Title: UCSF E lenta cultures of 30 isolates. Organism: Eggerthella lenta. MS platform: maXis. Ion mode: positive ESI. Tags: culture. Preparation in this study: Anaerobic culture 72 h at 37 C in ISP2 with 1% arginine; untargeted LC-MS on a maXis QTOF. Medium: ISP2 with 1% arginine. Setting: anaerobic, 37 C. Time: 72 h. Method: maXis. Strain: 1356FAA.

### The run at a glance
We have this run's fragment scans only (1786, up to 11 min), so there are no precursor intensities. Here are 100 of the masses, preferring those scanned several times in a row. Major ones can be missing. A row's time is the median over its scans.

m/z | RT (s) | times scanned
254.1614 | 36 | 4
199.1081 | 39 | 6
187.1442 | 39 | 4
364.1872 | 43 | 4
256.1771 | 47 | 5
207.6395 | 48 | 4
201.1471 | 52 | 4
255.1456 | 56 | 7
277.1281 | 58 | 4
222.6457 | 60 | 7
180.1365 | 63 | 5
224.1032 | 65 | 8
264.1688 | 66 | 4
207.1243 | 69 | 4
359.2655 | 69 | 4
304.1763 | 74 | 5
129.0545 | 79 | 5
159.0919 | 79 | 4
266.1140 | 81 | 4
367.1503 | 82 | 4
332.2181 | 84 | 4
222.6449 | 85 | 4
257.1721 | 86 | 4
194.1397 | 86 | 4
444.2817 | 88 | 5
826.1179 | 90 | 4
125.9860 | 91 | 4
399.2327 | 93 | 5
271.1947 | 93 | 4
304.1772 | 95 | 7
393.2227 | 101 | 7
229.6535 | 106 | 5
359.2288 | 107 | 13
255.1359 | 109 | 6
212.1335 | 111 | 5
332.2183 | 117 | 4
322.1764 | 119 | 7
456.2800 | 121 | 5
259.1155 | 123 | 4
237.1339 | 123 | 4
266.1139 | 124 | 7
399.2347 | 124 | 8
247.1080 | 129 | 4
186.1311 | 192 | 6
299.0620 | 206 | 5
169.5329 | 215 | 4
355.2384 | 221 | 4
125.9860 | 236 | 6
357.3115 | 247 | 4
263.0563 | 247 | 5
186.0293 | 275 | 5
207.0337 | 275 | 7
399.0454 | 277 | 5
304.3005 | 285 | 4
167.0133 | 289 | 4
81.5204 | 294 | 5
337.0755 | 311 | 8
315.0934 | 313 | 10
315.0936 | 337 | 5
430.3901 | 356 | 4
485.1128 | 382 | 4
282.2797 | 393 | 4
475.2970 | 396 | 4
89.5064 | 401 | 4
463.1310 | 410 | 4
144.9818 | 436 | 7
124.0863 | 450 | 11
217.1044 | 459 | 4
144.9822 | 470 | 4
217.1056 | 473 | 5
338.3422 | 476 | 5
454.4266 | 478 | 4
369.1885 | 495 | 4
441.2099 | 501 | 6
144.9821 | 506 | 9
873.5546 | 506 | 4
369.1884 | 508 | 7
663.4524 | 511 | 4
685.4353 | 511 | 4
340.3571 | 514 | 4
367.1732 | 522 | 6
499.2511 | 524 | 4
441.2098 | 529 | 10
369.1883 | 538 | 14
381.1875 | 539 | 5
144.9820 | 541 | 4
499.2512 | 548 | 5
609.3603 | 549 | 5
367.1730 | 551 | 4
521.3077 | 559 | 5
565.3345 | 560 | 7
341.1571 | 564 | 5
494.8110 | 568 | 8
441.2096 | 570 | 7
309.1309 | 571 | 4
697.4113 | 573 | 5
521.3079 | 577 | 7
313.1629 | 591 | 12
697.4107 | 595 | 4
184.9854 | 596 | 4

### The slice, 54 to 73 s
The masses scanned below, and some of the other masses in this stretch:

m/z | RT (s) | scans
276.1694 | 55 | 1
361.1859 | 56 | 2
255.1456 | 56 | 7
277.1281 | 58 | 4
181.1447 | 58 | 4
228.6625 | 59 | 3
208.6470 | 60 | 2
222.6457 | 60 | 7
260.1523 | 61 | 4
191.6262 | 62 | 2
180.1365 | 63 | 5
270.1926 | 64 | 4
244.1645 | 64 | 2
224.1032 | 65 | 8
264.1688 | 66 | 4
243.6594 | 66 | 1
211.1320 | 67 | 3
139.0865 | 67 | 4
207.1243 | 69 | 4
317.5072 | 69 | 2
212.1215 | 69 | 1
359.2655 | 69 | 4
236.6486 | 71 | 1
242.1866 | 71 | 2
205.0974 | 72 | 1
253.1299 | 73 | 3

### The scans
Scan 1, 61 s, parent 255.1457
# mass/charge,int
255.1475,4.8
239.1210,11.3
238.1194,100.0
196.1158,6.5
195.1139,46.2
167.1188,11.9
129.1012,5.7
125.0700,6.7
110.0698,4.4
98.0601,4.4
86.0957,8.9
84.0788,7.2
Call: Ion C11H19N4O3+, likely [M+H]+ of C11H18N4O3; structure open.
Structure candidates for C11H18N4O3 [M+H]+, most likely first:
NC(=O)NCCCC1NC(=O)C2CCCN2C1=O (in silico) 0.22
something else 0.78
Peak formulas, by exact mass:
m/z 86.0957 C5H12N+
m/z 98.0601 C5H8NO+
m/z 167.1188 C9H15N2O+
m/z 195.1139 C10H15N2O2+
m/z 238.1194 C11H16N3O3+
m/z 255.1475 C11H19N4O3+ precursor

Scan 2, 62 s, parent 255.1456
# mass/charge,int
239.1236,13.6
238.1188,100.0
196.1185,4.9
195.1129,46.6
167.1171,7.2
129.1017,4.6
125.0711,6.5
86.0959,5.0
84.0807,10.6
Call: Ion C11H19N4O3+, likely [M+H]+ of C11H18N4O3; structure open.
Structure candidates for C11H18N4O3 [M+H]+, most likely first:
NC(=O)NCCCC1NC(=O)C2CCCN2C1=O (in silico) 0.22
something else 0.78
Peak formulas, by exact mass:
m/z 84.0807 C5H10N+
m/z 86.0959 C5H12N+
m/z 125.0711 C6H9N2O+
m/z 129.1017 C6H13N2O+
m/z 195.1129 C10H15N2O2+
m/z 238.1188 C11H16N3O3+

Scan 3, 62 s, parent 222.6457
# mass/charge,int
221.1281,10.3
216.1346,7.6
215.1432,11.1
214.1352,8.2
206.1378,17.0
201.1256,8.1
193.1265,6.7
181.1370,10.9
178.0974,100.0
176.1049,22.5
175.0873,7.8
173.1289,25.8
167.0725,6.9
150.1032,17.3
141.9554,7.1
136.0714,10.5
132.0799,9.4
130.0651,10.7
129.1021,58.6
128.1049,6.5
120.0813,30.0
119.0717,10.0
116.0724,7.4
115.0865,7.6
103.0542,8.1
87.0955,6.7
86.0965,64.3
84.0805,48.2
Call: No confident match or formula.

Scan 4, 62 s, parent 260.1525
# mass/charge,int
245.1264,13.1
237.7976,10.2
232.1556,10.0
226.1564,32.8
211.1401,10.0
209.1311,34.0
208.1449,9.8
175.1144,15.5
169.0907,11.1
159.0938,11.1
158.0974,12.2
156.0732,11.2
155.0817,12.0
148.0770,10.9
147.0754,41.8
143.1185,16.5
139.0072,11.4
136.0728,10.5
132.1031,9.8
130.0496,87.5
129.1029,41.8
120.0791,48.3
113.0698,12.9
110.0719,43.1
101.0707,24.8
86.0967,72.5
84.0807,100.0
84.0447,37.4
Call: Fragments with one fitting formula: 143.1185 C7H15N2O+, 129.1029 C6H13N2O+, 101.0707 C4H9N2O+, 86.0967 C5H12N+, 84.0807 C5H10N+, 84.0447 C4H6NO+.

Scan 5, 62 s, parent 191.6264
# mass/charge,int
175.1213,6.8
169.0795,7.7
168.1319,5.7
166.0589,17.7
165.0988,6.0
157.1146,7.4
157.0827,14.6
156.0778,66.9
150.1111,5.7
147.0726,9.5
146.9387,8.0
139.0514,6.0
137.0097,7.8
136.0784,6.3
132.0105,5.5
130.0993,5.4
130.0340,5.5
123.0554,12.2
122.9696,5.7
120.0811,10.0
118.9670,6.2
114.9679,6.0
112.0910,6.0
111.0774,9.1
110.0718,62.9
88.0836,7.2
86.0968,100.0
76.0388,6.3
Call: Unassigned.

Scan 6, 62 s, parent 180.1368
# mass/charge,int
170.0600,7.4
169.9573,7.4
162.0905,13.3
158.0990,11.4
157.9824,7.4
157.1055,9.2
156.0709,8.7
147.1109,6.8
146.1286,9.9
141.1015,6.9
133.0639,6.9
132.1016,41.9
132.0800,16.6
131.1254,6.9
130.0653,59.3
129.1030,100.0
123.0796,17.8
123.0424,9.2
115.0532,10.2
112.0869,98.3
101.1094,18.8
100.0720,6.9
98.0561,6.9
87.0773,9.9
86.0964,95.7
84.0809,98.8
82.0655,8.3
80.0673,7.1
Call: Fragments with one fitting formula: 112.0869 C5H10N3+, 86.0964 C5H12N+, 84.0809 C5H10N+, 82.0655 C5H8N+.

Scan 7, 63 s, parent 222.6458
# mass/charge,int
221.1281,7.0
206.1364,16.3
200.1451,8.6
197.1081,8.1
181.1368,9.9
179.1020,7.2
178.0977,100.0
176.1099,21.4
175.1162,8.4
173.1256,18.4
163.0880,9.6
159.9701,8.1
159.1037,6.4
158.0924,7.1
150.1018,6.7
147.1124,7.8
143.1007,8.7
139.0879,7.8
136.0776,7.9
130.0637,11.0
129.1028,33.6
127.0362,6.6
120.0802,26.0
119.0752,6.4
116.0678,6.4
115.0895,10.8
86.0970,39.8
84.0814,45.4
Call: No confident match or formula.

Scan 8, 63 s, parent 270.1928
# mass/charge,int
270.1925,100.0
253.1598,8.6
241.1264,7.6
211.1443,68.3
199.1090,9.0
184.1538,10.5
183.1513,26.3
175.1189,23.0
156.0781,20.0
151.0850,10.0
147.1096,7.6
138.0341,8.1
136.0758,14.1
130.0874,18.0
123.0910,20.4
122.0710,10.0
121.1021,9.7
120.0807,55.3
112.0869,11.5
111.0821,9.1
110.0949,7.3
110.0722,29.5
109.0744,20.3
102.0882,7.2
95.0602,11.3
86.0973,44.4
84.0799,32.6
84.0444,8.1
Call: Ion C12H24N5O2+, likely [M+H]+ of C12H23N5O2; structure open. A better scan would help confirm this.
Structure candidates for C12H23N5O2 [M+H]+, most likely first:
cyclo(L-Leu-Arg), CC(C)CC1NC(=O)C(CCCNC(=N)N)NC1=O 0.15
CCC(C)C1NC(=O)C(CCCNC(=N)N)NC1=O (in silico) 0.05
something else 0.80
Peak formulas, by exact mass:
m/z 84.0444 C4H6NO+
m/z 86.0973 C5H12N+
m/z 95.0602 C5H7N2+
m/z 110.0722 C5H8N3+
m/z 112.0869 C5H10N3+
m/z 120.0807 C8H10N+
m/z 121.1021 C9H13+
m/z 122.0710 C6H8N3+
m/z 123.0910 C7H11N2+
m/z 130.0874 C6H12NO2+
m/z 136.0758 C8H10NO+
m/z 151.0850 C6H9N5+•
m/z 156.0781 C6H10N3O2+
m/z 175.1189 C6H15N4O2+
m/z 211.1443 C11H19N2O2+
m/z 270.1925 C12H24N5O2+ precursor

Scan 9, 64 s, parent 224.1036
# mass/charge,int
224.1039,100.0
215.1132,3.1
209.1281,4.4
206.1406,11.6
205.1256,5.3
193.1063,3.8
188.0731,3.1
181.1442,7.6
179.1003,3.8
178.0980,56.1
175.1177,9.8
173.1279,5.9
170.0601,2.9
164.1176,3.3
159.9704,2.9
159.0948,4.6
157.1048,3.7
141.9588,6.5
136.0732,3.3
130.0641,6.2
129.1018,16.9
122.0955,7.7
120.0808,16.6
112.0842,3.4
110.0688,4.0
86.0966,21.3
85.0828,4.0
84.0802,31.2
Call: Best ion formula, uncertain: C10H14N3O3+. The call may need more than this one scan.
Structure candidates for C10H13N3O3 [M+H]+, most likely first:
2-(but-2-enoylamino)-3-(1H-imidazol-5-yl)propanoic acid, CC=CC(=O)NC(Cc1cnc[nH]1)C(=O)O (in silico) 0.07
C=C(C)C(=O)NC(Cc1cnc[nH]1)C(=O)O 0.05
something else 0.88
Peak formulas, by exact mass:
m/z 84.0802 C5H10N+
m/z 120.0808 C8H10N+
m/z 178.0980 C9H12N3O+
m/z 224.1039 C10H14N3O3+ precursor

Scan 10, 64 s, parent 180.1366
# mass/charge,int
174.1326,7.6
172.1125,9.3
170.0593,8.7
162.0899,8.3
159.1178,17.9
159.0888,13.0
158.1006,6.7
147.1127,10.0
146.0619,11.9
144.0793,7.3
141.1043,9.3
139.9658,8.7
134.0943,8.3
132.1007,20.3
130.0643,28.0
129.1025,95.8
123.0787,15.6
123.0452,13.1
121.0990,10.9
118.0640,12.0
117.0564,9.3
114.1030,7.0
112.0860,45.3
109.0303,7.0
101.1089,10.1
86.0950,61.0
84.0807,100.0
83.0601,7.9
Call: Fragments with one fitting formula: 84.0807 C5H10N+.

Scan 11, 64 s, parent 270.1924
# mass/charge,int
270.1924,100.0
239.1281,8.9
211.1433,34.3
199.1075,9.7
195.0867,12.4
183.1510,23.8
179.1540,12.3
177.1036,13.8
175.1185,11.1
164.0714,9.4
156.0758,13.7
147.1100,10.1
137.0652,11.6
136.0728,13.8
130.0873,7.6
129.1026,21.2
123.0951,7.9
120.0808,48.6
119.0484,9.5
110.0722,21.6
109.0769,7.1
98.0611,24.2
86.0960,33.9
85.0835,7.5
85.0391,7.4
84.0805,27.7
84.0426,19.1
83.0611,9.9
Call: Ion C12H24N5O2+, likely [M+H]+ of C12H23N5O2; structure open. Likely class: Carboxylic acids and derivatives. A better scan would help confirm this.
Structure candidates for C12H23N5O2 [M+H]+, most likely first:
cyclo(L-Leu-Arg), CC(C)CC1NC(=O)C(CCCNC(=N)N)NC1=O 0.15
CCC(C)C1NC(=O)C(CCCNC(=N)N)NC1=O (in silico) 0.05
something else 0.80
Peak formulas, by exact mass:
m/z 83.0611 C4H7N2+
m/z 84.0805 C5H10N+
m/z 85.0391 C3H5N2O+
m/z 86.0960 C5H12N+
m/z 98.0611 C5H8NO+
m/z 109.0769 C6H9N2+
m/z 110.0722 C5H8N3+
m/z 120.0808 C8H10N+
m/z 129.1026 C6H13N2O+
m/z 130.0873 C6H12NO2+
m/z 175.1185 C6H15N4O2+
m/z 177.1036 C10H13N2O+
m/z 179.1540 C11H19N2+
m/z 199.1075 C7H13N5O2+•
m/z 270.1924 C12H24N5O2+ precursor

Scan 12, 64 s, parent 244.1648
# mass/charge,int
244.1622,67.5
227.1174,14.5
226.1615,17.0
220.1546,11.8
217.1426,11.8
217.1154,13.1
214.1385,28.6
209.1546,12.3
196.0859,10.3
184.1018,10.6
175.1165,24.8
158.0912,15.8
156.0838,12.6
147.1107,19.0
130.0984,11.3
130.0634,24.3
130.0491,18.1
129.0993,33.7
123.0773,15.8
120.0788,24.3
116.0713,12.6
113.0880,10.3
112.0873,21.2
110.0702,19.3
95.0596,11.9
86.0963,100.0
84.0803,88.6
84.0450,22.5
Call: Fragments with one fitting formula: 116.0713 C5H10NO2+, 86.0963 C5H12N+, 84.0803 C5H10N+, 84.0450 C4H6NO+.

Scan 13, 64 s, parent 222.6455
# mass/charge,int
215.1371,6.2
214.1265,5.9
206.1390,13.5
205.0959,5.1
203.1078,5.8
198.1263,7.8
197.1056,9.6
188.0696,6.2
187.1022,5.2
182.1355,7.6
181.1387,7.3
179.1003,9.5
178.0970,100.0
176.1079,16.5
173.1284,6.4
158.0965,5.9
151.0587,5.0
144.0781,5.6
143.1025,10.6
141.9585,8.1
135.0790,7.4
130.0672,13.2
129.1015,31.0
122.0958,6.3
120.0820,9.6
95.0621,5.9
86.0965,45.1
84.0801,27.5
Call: No annotation.

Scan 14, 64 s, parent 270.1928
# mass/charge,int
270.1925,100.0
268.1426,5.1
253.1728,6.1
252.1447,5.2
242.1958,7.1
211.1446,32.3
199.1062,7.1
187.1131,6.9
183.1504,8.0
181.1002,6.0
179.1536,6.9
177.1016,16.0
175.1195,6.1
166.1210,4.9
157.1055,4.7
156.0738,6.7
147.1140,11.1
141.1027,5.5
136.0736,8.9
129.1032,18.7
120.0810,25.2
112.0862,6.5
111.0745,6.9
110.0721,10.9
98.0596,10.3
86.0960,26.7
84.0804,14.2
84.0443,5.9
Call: Ion C12H24N5O2+, likely [M+H]+ of C12H23N5O2; structure open. Likely class: Carboxylic acids and derivatives. A better scan would help confirm this.
Structure candidates for C12H23N5O2 [M+H]+, most likely first:
cyclo(L-Leu-Arg), CC(C)CC1NC(=O)C(CCCNC(=N)N)NC1=O 0.15
CCC(C)C1NC(=O)C(CCCNC(=N)N)NC1=O (in silico) 0.05
something else 0.80
Peak formulas, by exact mass:
m/z 84.0443 C4H6NO+
m/z 84.0804 C5H10N+
m/z 86.0960 C5H12N+
m/z 98.0596 C5H8NO+
m/z 110.0721 C5H8N3+
m/z 112.0862 C5H10N3+
m/z 120.0810 C8H10N+
m/z 129.1032 C6H13N2O+
m/z 136.0736 C6H8N4+•
m/z 141.1027 C7H13N2O+
m/z 147.1140 C6H15N2O2+
m/z 166.1210 C8H14N4+•
m/z 175.1195 C6H15N4O2+
m/z 177.1016 C10H13N2O+
m/z 179.1536 C11H19N2+
m/z 183.1504 C10H19N2O+
m/z 199.1062 C7H13N5O2+•
m/z 211.1446 C11H19N2O2+
m/z 270.1925 C12H24N5O2+ precursor

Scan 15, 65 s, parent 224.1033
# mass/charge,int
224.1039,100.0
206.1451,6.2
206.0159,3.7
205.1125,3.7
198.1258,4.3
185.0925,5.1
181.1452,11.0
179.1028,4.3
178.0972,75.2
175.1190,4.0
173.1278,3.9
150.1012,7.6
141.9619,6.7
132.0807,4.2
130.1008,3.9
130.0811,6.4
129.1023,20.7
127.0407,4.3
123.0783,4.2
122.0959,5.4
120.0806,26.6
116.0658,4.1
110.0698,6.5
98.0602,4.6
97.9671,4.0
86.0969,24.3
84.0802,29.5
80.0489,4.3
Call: Best ion formula, uncertain: C10H14N3O3+.
Structure candidates for C10H13N3O3 [M+H]+, most likely first:
2-(but-2-enoylamino)-3-(1H-imidazol-5-yl)propanoic acid, CC=CC(=O)NC(Cc1cnc[nH]1)C(=O)O (in silico) 0.12
something else 0.88
Peak formulas, by exact mass:
m/z 80.0489 C5H6N+
m/z 84.0802 C5H10N+
m/z 98.0602 C5H8NO+
m/z 120.0806 C8H10N+
m/z 122.0959 C8H12N+
m/z 132.0807 C9H10N+
m/z 178.0972 C9H12N3O+
m/z 185.0925 C8H13N2O3+
m/z 224.1039 C10H14N3O3+ precursor

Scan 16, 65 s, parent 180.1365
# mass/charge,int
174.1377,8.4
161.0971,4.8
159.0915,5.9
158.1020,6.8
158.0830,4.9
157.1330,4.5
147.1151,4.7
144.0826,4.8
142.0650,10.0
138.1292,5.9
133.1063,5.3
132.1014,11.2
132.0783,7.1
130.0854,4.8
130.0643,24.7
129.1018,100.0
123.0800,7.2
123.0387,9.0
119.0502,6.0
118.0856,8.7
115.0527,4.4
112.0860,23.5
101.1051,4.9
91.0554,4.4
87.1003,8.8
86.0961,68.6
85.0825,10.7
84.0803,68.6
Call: Fragments with one fitting formula: 86.0961 C5H12N+, 84.0803 C5H10N+.

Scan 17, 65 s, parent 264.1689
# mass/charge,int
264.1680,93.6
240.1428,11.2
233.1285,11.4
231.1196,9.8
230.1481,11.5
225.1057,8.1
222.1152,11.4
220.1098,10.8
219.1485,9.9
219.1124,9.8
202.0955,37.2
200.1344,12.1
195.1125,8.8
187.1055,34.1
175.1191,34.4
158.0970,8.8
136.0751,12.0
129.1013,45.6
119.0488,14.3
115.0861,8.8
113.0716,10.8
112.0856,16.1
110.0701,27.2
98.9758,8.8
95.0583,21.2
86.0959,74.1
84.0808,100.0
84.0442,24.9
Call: Ion C12H23N3NaO2+, likely [M+Na]+ of C12H23N3O2; structure open. Another ion of the same compound would help confirm this.
Peak formulas, by exact mass:
m/z 84.0442 C4H6NO+
m/z 84.0808 C5H10N+
m/z 86.0959 C5H12N+
m/z 95.0583 C3H8N2Na+
m/z 112.0856 C3H11N3Na+
m/z 113.0716 C5H9N2O+
m/z 115.0861 C5H11N2O+
m/z 119.0488 C8H7O+
m/z 136.0751 C8H10NO+
m/z 158.0970 C11H12N+
m/z 195.1125 C10H15N2O2+
m/z 219.1485 C11H20N2NaO+
m/z 264.1680 C12H23N3NaO2+ precursor

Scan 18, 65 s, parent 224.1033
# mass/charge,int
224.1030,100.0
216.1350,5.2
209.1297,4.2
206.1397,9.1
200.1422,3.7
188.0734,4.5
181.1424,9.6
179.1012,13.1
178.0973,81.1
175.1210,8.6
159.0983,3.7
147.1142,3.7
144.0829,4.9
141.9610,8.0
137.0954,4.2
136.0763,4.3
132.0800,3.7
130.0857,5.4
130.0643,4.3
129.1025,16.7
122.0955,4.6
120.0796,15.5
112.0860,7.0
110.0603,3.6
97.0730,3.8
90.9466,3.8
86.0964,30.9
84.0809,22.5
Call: Best ion formula, uncertain: C10H14N3O3+.

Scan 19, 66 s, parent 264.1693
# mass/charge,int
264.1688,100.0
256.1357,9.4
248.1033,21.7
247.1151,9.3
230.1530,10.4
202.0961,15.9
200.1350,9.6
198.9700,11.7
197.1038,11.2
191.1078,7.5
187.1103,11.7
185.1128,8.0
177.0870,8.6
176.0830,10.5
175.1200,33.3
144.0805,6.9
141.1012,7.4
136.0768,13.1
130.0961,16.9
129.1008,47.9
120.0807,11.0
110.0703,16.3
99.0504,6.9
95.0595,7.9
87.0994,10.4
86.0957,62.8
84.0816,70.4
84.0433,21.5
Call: Ion C12H23N3NaO2+, likely [M+Na]+ of C12H23N3O2; structure open. Another ion of the same compound would help confirm this.
Peak formulas, by exact mass:
m/z 84.0816 C5H10N+
m/z 86.0957 C5H12N+
m/z 120.0807 C8H10N+
m/z 136.0768 C8H10NO+
m/z 144.0805 C10H10N+
m/z 175.1200 C9H16N2Na+
m/z 187.1103 C11H16NaO+
m/z 264.1688 C12H23N3NaO2+ precursor

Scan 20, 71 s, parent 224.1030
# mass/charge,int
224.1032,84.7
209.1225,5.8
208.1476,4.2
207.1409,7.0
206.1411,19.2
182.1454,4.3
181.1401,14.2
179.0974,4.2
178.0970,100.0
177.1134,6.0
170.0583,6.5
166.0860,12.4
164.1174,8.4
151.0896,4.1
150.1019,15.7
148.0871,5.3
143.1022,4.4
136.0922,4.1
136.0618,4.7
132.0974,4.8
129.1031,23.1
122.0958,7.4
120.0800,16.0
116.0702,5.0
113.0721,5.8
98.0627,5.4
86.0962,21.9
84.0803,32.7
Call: Best ion formula, uncertain: C10H14N3O3+.
Peak formulas, by exact mass:
m/z 84.0803 C5H10N+
m/z 113.0721 C5H9N2O+
m/z 116.0702 C5H10NO2+
m/z 120.0800 C8H10N+
m/z 122.0958 C8H12N+
m/z 148.0871 C8H10N3+
m/z 150.1019 C8H12N3+
m/z 166.0860 C9H12NO2+
m/z 178.0970 C9H12N3O+
m/z 224.1032 C10H14N3O3+ precursor

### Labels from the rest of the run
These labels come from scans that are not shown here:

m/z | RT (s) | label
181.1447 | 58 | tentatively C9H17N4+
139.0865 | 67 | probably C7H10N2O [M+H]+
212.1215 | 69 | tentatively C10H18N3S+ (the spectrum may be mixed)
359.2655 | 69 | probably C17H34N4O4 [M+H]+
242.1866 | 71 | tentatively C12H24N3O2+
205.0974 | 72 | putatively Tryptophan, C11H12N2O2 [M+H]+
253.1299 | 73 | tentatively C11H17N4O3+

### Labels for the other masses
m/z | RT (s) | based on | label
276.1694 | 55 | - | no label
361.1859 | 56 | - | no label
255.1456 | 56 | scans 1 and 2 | probably C11H18N4O3 [M+H]+
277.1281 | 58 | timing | probably [M+Na]+ of the molecule that gives 255.1456 (C11H18N4O3)
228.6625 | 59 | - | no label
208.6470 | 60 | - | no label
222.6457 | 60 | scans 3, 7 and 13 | no label
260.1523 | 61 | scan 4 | no label
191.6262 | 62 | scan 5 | no label
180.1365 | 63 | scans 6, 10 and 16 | no label
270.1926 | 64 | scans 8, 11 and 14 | probably C12H23N5O2 [M+H]+
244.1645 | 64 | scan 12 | no label
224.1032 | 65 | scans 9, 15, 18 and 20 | tentatively C10H14N3O3+
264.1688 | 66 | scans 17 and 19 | probably C12H23N3O2 [M+Na]+
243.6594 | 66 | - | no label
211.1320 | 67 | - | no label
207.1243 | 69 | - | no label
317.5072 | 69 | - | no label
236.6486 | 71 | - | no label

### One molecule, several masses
- At 56 s, 2 masses probably come from one molecule, C11H18N4O3: 255.1456 [M+H]+ and 277.1281 [M+Na]+.